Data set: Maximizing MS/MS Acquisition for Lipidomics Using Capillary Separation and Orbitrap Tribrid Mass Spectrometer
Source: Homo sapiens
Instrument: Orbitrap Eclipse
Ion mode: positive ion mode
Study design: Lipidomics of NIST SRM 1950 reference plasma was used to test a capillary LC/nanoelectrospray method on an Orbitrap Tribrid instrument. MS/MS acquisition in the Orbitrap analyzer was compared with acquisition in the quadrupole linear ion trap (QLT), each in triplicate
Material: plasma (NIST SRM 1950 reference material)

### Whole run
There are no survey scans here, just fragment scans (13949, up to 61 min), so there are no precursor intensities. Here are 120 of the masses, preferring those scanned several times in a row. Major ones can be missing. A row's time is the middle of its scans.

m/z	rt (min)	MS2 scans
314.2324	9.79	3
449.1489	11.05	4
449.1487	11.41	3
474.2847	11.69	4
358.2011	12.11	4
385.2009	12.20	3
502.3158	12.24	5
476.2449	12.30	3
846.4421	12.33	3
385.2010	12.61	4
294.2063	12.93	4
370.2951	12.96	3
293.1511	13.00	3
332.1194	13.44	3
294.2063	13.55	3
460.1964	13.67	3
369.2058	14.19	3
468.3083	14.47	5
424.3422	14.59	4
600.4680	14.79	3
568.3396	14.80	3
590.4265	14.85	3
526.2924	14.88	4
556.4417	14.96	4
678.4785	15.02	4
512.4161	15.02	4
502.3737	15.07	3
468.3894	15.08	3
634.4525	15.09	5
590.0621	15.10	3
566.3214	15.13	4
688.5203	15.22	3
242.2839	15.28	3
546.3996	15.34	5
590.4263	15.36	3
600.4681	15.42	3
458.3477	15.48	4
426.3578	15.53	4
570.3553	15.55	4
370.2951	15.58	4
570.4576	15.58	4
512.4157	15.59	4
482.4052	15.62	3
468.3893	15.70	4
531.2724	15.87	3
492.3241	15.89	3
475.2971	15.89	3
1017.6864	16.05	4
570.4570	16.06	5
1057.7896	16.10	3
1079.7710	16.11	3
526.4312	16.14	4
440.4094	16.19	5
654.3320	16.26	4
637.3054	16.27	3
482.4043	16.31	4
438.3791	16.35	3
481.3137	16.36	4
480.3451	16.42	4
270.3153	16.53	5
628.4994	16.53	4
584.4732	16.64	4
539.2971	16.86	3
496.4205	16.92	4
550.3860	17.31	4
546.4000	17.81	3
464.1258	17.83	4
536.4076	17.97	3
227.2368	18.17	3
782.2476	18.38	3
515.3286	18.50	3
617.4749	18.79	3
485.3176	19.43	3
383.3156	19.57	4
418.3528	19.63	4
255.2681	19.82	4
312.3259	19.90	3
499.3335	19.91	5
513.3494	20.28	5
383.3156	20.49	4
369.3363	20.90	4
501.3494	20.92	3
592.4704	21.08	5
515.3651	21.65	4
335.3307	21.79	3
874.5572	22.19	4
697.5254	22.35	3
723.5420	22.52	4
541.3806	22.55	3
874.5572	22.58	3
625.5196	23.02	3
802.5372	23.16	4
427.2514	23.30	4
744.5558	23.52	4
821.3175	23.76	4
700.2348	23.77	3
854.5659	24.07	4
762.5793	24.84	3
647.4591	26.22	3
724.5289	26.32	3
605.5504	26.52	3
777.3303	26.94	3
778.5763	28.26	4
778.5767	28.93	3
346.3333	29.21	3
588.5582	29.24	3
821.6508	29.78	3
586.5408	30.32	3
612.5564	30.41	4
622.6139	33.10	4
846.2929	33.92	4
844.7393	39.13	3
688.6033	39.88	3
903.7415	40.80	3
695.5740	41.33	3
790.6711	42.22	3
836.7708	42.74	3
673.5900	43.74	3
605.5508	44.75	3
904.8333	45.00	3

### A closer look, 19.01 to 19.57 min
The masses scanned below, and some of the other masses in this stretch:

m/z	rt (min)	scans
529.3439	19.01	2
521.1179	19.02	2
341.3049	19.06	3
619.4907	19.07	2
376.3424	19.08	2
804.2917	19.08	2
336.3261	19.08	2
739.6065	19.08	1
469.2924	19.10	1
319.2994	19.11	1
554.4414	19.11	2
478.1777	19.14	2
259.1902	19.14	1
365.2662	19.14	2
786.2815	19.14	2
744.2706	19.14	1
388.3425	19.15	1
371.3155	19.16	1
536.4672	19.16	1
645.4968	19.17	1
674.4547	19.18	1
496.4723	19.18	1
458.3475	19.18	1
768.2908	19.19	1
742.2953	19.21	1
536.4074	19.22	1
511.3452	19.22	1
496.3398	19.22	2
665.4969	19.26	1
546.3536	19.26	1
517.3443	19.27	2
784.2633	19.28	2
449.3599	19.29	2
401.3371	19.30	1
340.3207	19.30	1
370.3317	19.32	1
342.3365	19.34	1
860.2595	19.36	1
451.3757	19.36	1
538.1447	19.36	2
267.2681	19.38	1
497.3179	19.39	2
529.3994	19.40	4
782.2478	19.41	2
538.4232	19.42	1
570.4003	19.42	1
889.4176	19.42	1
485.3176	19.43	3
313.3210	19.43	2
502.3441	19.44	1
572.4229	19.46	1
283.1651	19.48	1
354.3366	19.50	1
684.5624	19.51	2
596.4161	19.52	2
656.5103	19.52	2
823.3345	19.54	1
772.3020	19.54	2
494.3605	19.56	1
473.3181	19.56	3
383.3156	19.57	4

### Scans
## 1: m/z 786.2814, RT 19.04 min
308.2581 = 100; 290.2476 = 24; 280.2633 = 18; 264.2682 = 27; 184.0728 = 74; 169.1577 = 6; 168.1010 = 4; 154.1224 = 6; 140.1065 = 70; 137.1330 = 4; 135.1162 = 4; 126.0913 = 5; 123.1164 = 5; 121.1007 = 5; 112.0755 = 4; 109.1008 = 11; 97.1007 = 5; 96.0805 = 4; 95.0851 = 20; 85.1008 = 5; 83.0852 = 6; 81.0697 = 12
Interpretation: Fragments with one fitting formula: 154.1224 C9H16NO+, 140.1065 C8H14NO+, 123.1164 C9H15+, 109.1008 C8H13+, 97.1007 C7H13+, 95.0851 C7H11+, 85.1008 C6H13+, 83.0852 C6H11+, 81.0697 C6H9+.

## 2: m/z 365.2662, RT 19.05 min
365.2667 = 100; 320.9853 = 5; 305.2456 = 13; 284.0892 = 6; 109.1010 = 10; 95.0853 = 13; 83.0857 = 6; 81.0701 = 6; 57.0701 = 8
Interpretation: Ion formula probably C20H38NaO4+. Estimated probability 0.65.
Ranked candidates for C20H38O4 [M+Na]+: FAHFA 18:0/2:0, CCCCCCCCCCCCCCCCCC(=O)OCC(=O)O, p=11%; 12-acetyloxyoctadecanoic acid, CCCCCCC(CCCCCCCCCCC(=O)O)OC(C)=O, p=5%; something else, p=84%
Peaks: 57.0701: C4H9+; 81.0701: C6H9+; 83.0857: C6H11+; 95.0853: C7H11+; 109.1010: C8H13+; 365.2667: C20H38NaO4+ precursor

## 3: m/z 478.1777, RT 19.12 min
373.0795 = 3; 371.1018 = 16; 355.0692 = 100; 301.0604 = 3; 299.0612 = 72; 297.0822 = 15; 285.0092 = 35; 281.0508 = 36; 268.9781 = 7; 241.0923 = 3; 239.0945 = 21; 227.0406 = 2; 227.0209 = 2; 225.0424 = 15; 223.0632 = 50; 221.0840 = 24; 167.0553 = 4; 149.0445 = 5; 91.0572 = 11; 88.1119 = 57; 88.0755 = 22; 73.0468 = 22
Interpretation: Fragments with one fitting formula: 88.1119 C5H14N+, 88.0755 C4H10NO+.

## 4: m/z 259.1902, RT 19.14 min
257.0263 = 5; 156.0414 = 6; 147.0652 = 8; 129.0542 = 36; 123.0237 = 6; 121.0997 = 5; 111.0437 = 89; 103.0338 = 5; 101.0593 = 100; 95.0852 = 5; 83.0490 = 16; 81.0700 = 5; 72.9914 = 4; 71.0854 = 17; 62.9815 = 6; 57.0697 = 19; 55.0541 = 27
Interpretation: Likely Mono(2-ethylhexyl) adipate, CCCCC(CC)COC(=O)CCCCC(=O)O or a close isomer (C14H26O4, [M+H]+). Estimated probability 0.81.
Ranked candidates for C14H26O4 [M+H]+: Mono(2-ethylhexyl) adipate, CCCCC(CC)COC(=O)CCCCC(=O)O, p=40%; Diisobutyl adipate, CC(C)COC(=O)CCCCC(=O)OCC(C)C, p=4%; something else, p=56%
Peaks: 55.0541: C4H7+; 57.0697: C4H9+; 71.0854: C5H11+; 72.9914: C2HO3+; 81.0700: C6H9+; 83.0490: C5H7O+; 95.0852: C7H11+; 101.0593: C5H9O2+; 111.0437: C6H7O2+; 129.0542: C6H9O3+; 147.0652: C6H11O4+

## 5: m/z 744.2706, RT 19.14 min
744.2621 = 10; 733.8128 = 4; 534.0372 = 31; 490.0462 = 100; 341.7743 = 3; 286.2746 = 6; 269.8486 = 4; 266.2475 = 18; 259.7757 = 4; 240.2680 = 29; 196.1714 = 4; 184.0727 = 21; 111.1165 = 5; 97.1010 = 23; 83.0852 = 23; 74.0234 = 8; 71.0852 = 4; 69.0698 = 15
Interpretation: Ion formula probably C33H46NO18+. A better scan would help confirm this. Estimated probability 0.79.
Peaks: 69.0698: C5H9+; 71.0852: C5H11+; 83.0852: C6H11+; 97.1010: C7H13+; 111.1165: C8H15+; 240.2680: C16H34N+; 266.2475: C17H32NO+; 490.0462: C17H16NO16+; 744.2621: C33H46NO18+ precursor

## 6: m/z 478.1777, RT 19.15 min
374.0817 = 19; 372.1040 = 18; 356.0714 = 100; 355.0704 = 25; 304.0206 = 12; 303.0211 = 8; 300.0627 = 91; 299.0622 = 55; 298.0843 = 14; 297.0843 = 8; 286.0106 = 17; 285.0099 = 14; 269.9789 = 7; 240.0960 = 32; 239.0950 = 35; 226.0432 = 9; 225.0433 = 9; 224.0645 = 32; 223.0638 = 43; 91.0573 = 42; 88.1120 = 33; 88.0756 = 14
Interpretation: Reads as siloxane background ion. A better scan would help confirm this. Estimated probability 0.93.

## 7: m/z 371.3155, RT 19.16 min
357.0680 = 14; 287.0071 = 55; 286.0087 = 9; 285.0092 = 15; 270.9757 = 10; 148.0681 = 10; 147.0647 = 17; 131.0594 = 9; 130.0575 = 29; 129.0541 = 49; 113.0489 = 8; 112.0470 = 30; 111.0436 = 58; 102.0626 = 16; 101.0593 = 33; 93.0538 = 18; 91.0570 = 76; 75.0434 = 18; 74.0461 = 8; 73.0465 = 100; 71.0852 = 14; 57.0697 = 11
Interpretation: Tentatively Di(2-ethylhexyl) adipate, CCCCC(CC)COC(=O)CCCCC(=O)OCC(CC)CCCC (C22H42O4, [M+H]+). Some main peaks are unassigned, so the spectrum may be mixed.

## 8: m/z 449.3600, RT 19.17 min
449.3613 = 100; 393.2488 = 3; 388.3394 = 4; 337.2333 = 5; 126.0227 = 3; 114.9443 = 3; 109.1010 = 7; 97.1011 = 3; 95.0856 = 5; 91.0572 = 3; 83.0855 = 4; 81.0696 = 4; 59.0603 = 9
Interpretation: C26H50NaO4+; most likely C26H50O4 as [M+Na]+. No structure assigned. Estimated probability 0.92. Class: Fatty Acyls. This ion alone may not settle the call.
Peaks: 81.0696: C6H9+; 83.0855: C6H11+; 95.0856: C7H11+; 97.1011: C7H13+; 109.1010: C8H13+; 337.2333: C18H34NaO4+; 449.3613: C26H50NaO4+ precursor

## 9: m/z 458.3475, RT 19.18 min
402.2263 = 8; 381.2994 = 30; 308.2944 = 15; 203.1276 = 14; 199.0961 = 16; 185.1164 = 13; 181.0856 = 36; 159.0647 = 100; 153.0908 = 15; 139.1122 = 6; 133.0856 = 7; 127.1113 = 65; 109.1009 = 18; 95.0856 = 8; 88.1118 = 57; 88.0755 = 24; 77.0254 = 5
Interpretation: Level 4: C25H48NO6+.
Peaks: 88.0755: C4H10NO+; 88.1118: C5H14N+; 95.0856: C7H11+; 109.1009: C8H13+; 127.1113: C8H15O+; 139.1122: C9H15O+; 153.0908: C9H13O2+; 159.0647: C7H11O4+; 181.0856: C10H13O3+; 185.1164: C10H17O3+; 199.0961: C10H15O4+; 203.1276: C10H19O4+; 308.2944: C20H38NO+; 381.2994: C23H41O4+ loss of C2H7NO2

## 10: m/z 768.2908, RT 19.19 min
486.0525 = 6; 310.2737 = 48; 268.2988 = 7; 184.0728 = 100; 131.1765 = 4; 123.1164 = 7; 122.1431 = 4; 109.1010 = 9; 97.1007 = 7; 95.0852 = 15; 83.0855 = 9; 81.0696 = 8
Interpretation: Fragments with one fitting formula: 123.1164 C9H15+, 109.1010 C8H13+, 97.1007 C7H13+, 95.0852 C7H11+, 83.0855 C6H11+, 81.0696 C6H9+.

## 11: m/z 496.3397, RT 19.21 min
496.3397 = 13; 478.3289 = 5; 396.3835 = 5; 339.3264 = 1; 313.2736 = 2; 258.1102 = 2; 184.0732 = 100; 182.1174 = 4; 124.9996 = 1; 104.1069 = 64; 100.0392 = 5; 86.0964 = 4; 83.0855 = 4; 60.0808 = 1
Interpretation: Lipid: LPC 16:0 (C24H50NO7P, [M+H]+). The spectrum gives chain length, not branching or attachment site.
Peaks: 83.0855: C6H11+; 86.0964: C5H12N+; 100.0392: C4H6NO2+; 104.1069: C5H14NO+; 184.0732: C5H15NO4P+; 478.3289: C24H49NO6P+ loss of H2O; 496.3397: C24H51NO7P+ precursor

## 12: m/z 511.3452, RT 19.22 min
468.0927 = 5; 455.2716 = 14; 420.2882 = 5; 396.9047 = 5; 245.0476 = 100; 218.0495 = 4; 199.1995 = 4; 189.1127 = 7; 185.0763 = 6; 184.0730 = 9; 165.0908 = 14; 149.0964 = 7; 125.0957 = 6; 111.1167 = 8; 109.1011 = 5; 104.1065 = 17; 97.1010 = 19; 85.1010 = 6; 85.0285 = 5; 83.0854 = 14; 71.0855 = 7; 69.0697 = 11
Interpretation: C29H51O5S+; most likely C29H50O5S as [M+H]+. No structure assigned. Estimated probability 0.91. Class: Prenol lipids.
Ranked candidates for C29H50O5S [M+H]+: Cc1c(C)c2c(c(C)c1OS(=O)(=O)O)CCC(C)(CCCC(C)CCCC(C)CCCC(C)C)O2 (in silico), p=19%; something else, p=81%
Peaks: 69.0697: C5H9+; 71.0855: C5H11+; 83.0854: C6H11+; 85.0285: C4H5O2+; 85.1010: C6H13+; 97.1010: C7H13+; 109.1011: C8H13+; 111.1167: C8H15+; 125.0957: C8H13O+; 149.0964: C10H13O+; 165.0908: C10H13O2+; 245.0476: C10H13O5S+

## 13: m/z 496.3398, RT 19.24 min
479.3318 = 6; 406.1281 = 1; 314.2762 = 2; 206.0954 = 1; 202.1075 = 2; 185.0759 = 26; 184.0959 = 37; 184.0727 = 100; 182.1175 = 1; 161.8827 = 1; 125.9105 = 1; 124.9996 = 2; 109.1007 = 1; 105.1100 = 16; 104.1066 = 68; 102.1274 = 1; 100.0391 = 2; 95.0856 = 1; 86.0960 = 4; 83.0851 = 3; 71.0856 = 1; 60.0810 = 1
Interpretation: Lipid: LPC 16:0 (C24H50NO7P, [M+H]+).
Peaks: 86.0960: C5H12N+; 104.1066: C5H14NO+; 184.0727: C5H15NO4P+; 184.0959: C9H14NO3+

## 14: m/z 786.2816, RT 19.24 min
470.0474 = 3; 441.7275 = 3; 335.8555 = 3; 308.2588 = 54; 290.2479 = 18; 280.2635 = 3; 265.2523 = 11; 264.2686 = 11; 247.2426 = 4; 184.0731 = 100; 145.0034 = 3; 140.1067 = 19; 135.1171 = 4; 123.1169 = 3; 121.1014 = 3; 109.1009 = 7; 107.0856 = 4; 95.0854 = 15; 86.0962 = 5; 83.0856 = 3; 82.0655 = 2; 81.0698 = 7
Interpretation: Fragments with one fitting formula: 140.1067 C8H14NO+, 109.1009 C8H13+, 95.0854 C7H11+, 86.0962 C5H12N+, 81.0698 C6H9+.

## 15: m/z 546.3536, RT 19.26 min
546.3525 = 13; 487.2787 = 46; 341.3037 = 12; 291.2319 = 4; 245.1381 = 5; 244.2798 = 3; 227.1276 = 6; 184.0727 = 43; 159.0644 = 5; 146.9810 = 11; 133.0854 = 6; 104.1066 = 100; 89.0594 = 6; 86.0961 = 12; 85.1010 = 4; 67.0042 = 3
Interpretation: [M+Na]+ of C26H54NO7P. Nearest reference: LPC 18:0; the fit is partial.
Peaks: 86.0961: C5H12N+; 104.1066: C5H14NO+; 146.9810: C2H5NaO4P+; 291.2319: C19H31O2+; 341.3037: C21H41O3+; 487.2787: C23H45NaO7P+ loss of C3H9N; 546.3525: C26H54NNaO7P+ precursor

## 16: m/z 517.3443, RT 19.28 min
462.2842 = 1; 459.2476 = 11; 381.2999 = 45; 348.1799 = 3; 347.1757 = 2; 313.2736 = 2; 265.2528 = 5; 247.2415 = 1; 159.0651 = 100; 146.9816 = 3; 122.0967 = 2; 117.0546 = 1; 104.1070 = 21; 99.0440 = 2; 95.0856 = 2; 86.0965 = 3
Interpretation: Fragments with one fitting formula: 159.0651 C7H11O4+, 104.1070 C5H14NO+.

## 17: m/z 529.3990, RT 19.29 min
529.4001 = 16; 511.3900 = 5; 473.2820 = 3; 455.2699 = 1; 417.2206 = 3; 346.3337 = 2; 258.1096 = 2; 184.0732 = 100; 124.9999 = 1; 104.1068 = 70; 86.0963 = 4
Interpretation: Fragments with one fitting formula: 104.1068 C5H14NO+. Tentative formulas, best first: C25H58N2O7P+, score 0.23.

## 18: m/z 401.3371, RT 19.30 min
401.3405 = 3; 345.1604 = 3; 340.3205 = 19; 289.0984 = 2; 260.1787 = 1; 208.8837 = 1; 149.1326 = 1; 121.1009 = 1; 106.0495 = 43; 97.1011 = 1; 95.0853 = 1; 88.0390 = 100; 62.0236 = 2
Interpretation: Tentative formulas, best first: C22H45N2O4+, score 0.87. The first would be C22H44N2O4 as [M+H]+. Under C22H45N2O4+: fragment formulas: 340.3205 C21H42NO2+, 106.0495 C3H8NO3+, 88.0390 C3H6NO2+.

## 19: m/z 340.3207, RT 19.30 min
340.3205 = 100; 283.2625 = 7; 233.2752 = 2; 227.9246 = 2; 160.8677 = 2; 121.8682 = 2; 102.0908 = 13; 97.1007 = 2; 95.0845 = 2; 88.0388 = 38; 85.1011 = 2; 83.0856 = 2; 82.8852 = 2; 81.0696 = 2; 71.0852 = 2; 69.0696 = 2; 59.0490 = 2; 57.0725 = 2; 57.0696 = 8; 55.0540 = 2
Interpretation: The ion is C21H42NO2+. Estimated probability 0.99.
Peaks: 55.0540: C4H7+; 57.0696: C4H9+; 59.0490: C3H7O+; 69.0696: C5H9+; 71.0852: C5H11+; 81.0696: C6H9+; 83.0856: C6H11+; 85.1011: C6H13+; 88.0388: C3H6NO2+; 95.0845: C7H11+; 97.1007: C7H13+; 102.0908: C5H12NO+; 283.2625: C18H35O2+ loss of C3H7N; 340.3205: C21H42NO2+ precursor

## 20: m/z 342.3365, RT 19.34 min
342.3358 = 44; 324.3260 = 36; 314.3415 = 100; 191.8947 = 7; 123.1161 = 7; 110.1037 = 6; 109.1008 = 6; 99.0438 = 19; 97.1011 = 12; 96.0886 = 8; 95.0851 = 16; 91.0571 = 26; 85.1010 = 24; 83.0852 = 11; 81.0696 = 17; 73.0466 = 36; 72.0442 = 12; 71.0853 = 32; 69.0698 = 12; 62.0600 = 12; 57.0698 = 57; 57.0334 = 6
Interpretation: C21H44NO2+; most likely C21H43NO2 as [M+H]+. No structure assigned. Estimated probability 0.82.
Peaks: 57.0334: C3H5O+; 57.0698: C4H9+; 62.0600: C2H8NO+; 69.0698: C5H9+; 71.0853: C5H11+; 72.0442: C3H6NO+; 81.0696: C6H9+; 83.0852: C6H11+; 85.1010: C6H13+; 95.0851: C7H11+; 97.1011: C7H13+; 99.0438: C5H7O2+; 109.1008: C8H13+; 123.1161: C9H15+; 314.3415: C20H44NO+ loss of CO; 324.3260: C21H42NO+ loss of H2O; 342.3358: C21H44NO2+ precursor

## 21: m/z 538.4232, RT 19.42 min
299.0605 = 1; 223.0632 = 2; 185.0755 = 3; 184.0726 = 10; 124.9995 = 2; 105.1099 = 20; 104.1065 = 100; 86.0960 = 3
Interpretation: The ion is C28H61NO6P+. Estimated probability 1.00.
Peaks: 104.1065: C5H14NO+; 184.0726: C5H15NO4P+

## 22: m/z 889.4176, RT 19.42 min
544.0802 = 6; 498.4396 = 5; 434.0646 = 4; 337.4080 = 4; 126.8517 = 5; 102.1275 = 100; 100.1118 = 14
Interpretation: Fragments with one fitting formula: 102.1275 C6H16N+, 100.1118 C6H14N+.

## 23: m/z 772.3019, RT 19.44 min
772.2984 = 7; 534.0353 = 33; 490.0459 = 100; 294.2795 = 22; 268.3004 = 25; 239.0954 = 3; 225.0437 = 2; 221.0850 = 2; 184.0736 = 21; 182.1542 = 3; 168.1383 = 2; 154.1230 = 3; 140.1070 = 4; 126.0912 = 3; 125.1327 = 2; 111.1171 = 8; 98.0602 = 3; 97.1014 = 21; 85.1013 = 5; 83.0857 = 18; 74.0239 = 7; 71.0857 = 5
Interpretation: Fragments with one fitting formula: 111.1171 C8H15+, 97.1014 C7H13+, 85.1013 C6H13+, 83.0857 C6H11+, 74.0239 C2H4NO2+.

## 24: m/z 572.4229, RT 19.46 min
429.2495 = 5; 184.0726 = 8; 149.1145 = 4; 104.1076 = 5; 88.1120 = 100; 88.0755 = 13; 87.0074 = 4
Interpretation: Fragments with one fitting formula: 88.1120 C5H14N+, 88.0755 C4H10NO+.

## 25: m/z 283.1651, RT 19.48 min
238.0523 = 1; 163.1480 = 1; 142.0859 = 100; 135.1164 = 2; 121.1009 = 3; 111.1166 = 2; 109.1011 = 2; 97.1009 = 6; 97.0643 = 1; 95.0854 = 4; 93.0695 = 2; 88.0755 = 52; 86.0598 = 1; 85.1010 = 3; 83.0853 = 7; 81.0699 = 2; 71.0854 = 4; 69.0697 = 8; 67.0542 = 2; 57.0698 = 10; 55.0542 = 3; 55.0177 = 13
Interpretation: Ion formula probably C14H23N2O4+. Estimated probability 0.74.
Peaks: 55.0177: C3H3O+; 57.0698: C4H9+; 69.0697: C5H9+; 83.0853: C6H11+; 88.0755: C4H10NO+; 97.1009: C7H13+; 142.0859: C7H12NO2+

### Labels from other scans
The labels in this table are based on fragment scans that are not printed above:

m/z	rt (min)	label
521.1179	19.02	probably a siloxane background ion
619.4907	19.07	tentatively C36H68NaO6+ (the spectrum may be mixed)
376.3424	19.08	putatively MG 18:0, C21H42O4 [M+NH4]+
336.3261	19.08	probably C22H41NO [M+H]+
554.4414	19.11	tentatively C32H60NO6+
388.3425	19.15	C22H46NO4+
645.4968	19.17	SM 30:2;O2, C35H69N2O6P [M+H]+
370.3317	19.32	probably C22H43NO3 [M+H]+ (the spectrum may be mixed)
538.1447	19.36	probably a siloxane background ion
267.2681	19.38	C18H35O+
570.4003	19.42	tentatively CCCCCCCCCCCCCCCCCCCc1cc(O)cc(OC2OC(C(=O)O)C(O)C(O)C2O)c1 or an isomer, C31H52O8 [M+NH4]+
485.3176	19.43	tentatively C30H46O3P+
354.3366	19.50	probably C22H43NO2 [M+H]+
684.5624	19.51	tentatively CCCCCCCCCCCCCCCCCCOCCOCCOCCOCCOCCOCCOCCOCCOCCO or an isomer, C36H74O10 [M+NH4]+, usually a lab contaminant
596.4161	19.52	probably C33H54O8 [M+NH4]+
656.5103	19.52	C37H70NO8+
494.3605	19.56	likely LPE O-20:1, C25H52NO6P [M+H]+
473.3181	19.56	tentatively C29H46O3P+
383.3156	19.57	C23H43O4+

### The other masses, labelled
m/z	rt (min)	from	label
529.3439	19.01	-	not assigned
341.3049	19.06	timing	probably [M+H-H2O]+ of the molecule that gives 376.3424 (putatively MG 18:0)
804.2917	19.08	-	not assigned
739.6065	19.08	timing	probably [2M+Na]+ of the molecule that gives 376.3424 (putatively MG 18:0)
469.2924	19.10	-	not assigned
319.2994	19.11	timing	probably [M+H-NH3]+ of the molecule that gives 336.3261 (C22H41NO)
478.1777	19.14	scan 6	probably a siloxane background ion
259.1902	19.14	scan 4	likely Mono(2-ethylhexyl) adipate or an isomer, C14H26O4 [M+H]+, usually a lab contaminant
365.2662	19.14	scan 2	tentatively C20H38NaO4+
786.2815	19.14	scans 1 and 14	not assigned
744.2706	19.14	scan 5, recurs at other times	tentatively C33H46NO18+ (perhaps background, or a peak's tail)
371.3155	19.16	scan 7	tentatively Di(2-ethylhexyl) adipate, C22H42O4 [M+H]+ (the spectrum may be mixed), usually a lab contaminant
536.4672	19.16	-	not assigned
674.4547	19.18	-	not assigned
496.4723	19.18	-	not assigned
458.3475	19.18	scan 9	C25H48NO6+
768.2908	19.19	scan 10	not assigned
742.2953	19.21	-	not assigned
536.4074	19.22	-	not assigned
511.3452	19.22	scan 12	probably C29H50O5S [M+H]+
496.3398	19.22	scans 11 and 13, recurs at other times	LPC 16:0, C24H50NO7P [M+H]+ (perhaps background, or a peak's tail)
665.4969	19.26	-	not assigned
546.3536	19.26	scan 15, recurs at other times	tentatively LPC 18:0 or an isomer, C26H54NO7P [M+Na]+ (perhaps background, or a peak's tail)
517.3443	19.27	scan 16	not assigned
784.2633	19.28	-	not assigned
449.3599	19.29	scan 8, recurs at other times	probably C26H50O4 [M+Na]+ (perhaps background, or a peak's tail)
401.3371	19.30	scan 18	not assigned
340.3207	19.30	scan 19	C21H42NO2+
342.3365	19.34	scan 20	probably C21H43NO2 [M+H]+
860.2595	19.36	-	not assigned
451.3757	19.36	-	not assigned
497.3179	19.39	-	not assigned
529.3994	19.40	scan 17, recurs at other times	not assigned (perhaps background, or a peak's tail)
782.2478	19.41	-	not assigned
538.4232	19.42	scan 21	C28H61NO6P+
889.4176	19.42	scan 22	not assigned
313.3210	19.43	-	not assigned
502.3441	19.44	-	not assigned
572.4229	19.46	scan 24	not assigned
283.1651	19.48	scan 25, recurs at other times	tentatively C14H23N2O4+ (perhaps background, or a peak's tail)
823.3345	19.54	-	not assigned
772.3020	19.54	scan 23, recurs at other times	not assigned (perhaps background, or a peak's tail)

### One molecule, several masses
- At 19.08 min, 3 masses probably come from one molecule, putatively MG 18:0 (C21H42O4): 376.3424 [M+NH4]+, 341.3049 [M+H-H2O]+ and 739.6065 [2M+Na]+.
- At 19.08 min, 2 masses probably come from one molecule, C22H41NO: 336.3261 [M+H]+ and 319.2994 [M+H-NH3]+.